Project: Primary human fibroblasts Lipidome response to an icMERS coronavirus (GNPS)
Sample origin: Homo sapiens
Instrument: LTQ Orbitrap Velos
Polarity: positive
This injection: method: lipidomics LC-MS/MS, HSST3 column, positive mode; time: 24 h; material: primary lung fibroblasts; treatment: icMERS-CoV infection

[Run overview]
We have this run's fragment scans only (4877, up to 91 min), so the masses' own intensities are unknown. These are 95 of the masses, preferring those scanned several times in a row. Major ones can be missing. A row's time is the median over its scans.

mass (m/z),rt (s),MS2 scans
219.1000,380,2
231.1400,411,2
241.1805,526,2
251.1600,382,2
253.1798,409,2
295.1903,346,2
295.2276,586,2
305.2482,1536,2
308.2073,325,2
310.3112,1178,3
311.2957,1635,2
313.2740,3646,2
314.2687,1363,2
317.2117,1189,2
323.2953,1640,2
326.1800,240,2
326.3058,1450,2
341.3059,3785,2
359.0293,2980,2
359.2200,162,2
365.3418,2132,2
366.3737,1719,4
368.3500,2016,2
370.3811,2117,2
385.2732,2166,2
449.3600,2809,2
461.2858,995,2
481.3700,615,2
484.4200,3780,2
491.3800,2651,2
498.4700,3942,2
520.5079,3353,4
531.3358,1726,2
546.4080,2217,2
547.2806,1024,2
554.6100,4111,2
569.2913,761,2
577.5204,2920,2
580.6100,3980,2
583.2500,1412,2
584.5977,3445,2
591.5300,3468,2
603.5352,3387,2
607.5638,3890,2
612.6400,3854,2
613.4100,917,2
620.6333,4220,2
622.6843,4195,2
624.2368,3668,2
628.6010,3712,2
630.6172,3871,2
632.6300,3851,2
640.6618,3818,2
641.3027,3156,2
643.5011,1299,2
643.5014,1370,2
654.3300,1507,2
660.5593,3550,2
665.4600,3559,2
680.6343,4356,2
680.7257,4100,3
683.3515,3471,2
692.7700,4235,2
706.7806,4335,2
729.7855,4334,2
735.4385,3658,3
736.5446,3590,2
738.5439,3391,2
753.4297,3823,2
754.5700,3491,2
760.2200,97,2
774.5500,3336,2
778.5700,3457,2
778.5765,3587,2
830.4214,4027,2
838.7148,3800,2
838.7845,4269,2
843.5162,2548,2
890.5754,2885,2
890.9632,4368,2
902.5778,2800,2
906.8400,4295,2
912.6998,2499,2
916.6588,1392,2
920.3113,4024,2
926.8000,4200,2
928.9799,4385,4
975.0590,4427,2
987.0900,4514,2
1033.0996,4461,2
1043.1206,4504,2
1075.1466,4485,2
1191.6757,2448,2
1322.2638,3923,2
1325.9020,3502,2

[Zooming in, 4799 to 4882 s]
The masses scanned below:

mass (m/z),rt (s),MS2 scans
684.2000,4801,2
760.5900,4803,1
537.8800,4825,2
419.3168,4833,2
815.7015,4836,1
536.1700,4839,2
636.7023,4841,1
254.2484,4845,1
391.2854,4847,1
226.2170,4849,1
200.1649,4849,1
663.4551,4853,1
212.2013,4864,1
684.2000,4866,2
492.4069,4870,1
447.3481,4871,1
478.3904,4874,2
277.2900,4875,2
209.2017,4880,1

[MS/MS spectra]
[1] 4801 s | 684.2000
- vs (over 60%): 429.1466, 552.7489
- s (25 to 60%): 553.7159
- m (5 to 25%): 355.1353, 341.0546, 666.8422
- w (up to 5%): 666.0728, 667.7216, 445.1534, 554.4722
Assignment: Likely siloxane background ion. This scan alone may not settle the call. Confidence 0.93.

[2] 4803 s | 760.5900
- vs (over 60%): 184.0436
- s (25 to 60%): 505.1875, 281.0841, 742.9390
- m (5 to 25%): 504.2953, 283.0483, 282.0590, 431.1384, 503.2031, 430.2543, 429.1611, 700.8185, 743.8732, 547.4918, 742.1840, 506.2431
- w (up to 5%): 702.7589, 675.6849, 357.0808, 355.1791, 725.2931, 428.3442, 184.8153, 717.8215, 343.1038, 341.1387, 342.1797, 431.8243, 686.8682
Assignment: Best ion formula, uncertain: C42H83NO8P+. This scan alone may not settle the call.

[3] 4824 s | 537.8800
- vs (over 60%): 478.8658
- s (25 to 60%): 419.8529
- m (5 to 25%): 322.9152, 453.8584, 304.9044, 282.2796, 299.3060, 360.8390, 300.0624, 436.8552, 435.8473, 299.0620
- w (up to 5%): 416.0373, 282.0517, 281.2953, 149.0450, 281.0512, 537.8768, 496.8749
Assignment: Likely inorganic or metal-containing ion. Confidence 0.80.

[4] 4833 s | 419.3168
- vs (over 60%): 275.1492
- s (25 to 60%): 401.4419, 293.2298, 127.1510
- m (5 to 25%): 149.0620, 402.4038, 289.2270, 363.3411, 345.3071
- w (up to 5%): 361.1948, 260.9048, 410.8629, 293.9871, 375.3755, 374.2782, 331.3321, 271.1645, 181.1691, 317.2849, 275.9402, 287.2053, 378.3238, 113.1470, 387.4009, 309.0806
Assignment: Best ion formula, uncertain: C26H43O4+. This scan alone may not settle the call. Much of the strong signal is not assigned to this ion.

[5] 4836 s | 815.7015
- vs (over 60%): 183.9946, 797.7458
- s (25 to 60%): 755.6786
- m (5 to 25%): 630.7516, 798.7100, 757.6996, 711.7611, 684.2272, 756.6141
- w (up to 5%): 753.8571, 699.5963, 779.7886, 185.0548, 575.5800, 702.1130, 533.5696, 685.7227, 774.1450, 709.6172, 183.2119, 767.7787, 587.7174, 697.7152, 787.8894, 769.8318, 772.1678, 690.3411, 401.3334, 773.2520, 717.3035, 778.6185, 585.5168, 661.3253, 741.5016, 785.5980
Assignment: Losses from the precursor: C2H4O2 to 755.6786. Best ion formula, uncertain: C47H96N2O6P+.

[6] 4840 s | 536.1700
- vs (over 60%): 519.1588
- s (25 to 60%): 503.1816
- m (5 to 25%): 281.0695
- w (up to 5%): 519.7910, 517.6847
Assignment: Likely siloxane background ion. This scan alone may not settle the call. Confidence 0.93.

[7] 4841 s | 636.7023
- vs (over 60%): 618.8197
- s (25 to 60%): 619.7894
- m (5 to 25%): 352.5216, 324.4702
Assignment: Likely inorganic or metal-containing ion. Confidence 0.80.

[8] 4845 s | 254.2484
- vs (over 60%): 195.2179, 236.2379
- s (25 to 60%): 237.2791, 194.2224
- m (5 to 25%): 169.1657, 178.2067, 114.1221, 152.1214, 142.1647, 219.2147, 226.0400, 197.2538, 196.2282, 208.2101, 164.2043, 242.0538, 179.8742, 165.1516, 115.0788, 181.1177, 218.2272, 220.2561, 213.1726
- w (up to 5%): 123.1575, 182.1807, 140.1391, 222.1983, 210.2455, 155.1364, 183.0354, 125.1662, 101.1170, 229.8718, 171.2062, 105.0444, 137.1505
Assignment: Losses from the precursor: H2O to 236.2379. Likely formula C16H31NO ([M+H]+, ion C16H32NO+). Much of the strong signal is not assigned to this ion.

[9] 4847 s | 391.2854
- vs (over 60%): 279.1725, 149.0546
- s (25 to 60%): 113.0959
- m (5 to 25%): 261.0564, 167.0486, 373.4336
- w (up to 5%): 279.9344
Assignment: Best ion formula, uncertain: C24H39O4+. This scan alone may not settle the call. Much of the strong signal is not assigned to this ion.

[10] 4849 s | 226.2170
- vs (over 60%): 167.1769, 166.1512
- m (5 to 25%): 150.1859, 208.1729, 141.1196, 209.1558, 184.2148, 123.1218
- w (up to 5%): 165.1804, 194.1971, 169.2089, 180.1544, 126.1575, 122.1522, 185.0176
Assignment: Best ion formula, uncertain: C14H28NO+. This scan alone may not settle the call. Much of the strong signal is not assigned to this ion.

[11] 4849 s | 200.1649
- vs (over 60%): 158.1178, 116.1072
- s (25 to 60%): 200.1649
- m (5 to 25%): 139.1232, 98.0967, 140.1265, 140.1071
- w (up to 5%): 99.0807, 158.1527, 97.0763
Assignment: Losses from the precursor: C3H6 to 158.1178. Assigned ions: 158.1178 C8H16NO2+, 116.1072 C6H14NO+, 98.0967 C6H12N+. Likely formula C11H21NO2 ([M+H]+, ion C11H22NO2+). Confidence 0.74.

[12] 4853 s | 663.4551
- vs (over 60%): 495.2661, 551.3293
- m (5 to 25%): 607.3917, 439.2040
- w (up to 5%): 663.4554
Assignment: Losses from the precursor: C4H8 to 607.3917. Assigned product ions: 551.3293 C34H48O4P+, 495.2661 C30H40O4P+. Likely Tris(2,4-di-tert-butylphenyl)phosphate, CC(C)(C)c1ccc(OP(=O)(Oc2ccc(C(C)(C)C)cc2C(C)(C)C)Oc2ccc(C(C)(C)C)cc2C(C)(C)C)c(C(C)(C)C)c1 or a close isomer (C42H63O4P, [M+H]+). Confidence 0.75. Class: Organic phosphoric acids and derivatives.
Possible structures for C42H63O4P [M+H]+ (probability): 0.49 Tris(2,4-di-tert-butylphenyl)phosphate, CC(C)(C)c1ccc(OP(=O)(Oc2ccc(C(C)(C)C)cc2C(C)(C)C)Oc2ccc(C(C)(C)C)cc2C(C)(C)C)c(C(C)(C)C)c1; 0.04 tris(3,5-ditert-butylphenyl) phosphate, CC(C)(C)c1cc(OP(=O)(Oc2cc(C(C)(C)C)cc(C(C)(C)C)c2)Oc2cc(C(C)(C)C)cc(C(C)(C)C)c2)cc(C(C)(C)C)c1; 0.47 something else

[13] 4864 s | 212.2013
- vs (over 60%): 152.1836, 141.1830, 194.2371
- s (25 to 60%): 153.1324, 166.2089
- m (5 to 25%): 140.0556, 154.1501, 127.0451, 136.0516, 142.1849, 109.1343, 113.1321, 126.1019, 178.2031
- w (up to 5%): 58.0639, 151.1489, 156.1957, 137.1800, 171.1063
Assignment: Best ion formula, uncertain: C13H26NO+. This scan alone may not settle the call. Much of the strong signal is not assigned to this ion.

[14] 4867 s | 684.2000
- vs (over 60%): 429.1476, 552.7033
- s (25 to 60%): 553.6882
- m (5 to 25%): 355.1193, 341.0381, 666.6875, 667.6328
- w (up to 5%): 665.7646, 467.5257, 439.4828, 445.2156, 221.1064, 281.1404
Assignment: Likely siloxane background ion. This scan alone may not settle the call. Confidence 0.93.

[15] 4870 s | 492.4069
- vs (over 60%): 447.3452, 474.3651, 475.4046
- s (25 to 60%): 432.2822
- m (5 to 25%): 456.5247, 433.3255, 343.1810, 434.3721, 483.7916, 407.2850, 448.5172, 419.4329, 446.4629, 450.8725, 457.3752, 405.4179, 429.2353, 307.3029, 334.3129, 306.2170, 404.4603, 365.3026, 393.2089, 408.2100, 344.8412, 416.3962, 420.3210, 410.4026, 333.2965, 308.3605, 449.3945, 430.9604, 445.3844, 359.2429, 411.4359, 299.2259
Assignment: Best ion formula, uncertain: C30H54NO4+.

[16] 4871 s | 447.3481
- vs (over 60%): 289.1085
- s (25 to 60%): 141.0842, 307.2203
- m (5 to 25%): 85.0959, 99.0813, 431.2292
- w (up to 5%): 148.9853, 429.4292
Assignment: Best ion formula, uncertain: C28H47O4+. This scan alone may not settle the call. Much of the strong signal is not assigned to this ion.

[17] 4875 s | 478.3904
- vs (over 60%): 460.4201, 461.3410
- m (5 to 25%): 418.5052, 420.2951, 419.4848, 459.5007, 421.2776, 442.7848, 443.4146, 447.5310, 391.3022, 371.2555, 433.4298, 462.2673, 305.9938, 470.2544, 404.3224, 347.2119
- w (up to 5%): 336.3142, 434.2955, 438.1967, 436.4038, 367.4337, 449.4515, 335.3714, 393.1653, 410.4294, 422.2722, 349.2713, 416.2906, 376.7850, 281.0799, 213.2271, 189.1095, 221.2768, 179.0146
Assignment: Best ion formula, uncertain: C29H52NO4+. This scan alone may not settle the call. Much of the strong signal is not assigned to this ion.

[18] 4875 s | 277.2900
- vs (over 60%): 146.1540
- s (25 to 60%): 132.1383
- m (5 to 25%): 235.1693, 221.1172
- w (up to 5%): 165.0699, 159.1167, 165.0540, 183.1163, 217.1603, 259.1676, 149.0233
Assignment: No formula scored well. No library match.

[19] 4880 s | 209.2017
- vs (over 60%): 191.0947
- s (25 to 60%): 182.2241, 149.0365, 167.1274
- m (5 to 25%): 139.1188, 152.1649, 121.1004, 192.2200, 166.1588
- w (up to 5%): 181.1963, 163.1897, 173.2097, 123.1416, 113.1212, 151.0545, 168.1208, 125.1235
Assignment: The ion is C13H25N2+. This scan alone may not settle the call. Much of the strong signal is not assigned to this ion.

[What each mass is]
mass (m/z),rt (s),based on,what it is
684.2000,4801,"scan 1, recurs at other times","probably a siloxane background ion (perhaps background, or a peak's tail)"
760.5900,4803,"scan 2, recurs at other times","tentatively C42H83NO8P+ (perhaps background, or a peak's tail)"
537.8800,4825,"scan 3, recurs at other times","probably an inorganic or metal-containing ion (perhaps background, or a peak's tail)"
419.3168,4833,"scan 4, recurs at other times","tentatively C26H43O4+ (the spectrum may be mixed) (perhaps background, or a peak's tail)"
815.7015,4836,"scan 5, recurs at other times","tentatively C47H96N2O6P+ (perhaps background, or a peak's tail)"
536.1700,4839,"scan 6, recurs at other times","probably a siloxane background ion (perhaps background, or a peak's tail)"
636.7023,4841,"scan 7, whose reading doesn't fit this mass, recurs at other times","unknown (perhaps background, or a peak's tail)"
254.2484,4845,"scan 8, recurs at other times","probably C16H31NO [M+H]+ (the spectrum may be mixed) (perhaps background, or a peak's tail)"
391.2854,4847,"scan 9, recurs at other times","tentatively C24H39O4+ (the spectrum may be mixed) (perhaps background, or a peak's tail)"
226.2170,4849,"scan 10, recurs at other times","tentatively C14H28NO+ (the spectrum may be mixed) (perhaps background, or a peak's tail)"
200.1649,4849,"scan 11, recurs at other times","probably C11H21NO2 [M+H]+ (perhaps background, or a peak's tail)"
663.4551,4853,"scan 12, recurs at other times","likely Tris(2,4-di-tert-butylphenyl)phosphate or an isomer, C42H63O4P [M+H]+, usually a lab contaminant (perhaps background, or a peak's tail)"
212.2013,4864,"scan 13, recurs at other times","tentatively C13H26NO+ (the spectrum may be mixed) (perhaps background, or a peak's tail)"
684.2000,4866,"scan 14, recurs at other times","probably a siloxane background ion (perhaps background, or a peak's tail)"
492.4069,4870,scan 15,tentatively C30H54NO4+
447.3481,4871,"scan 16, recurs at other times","tentatively C28H47O4+ (the spectrum may be mixed) (perhaps background, or a peak's tail)"
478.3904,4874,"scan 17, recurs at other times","tentatively C29H52NO4+ (the spectrum may be mixed) (perhaps background, or a peak's tail)"
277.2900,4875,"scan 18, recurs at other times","unknown (perhaps background, or a peak's tail)"
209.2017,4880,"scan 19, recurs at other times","probably C13H25N2+ (the spectrum may be mixed) (perhaps background, or a peak's tail)"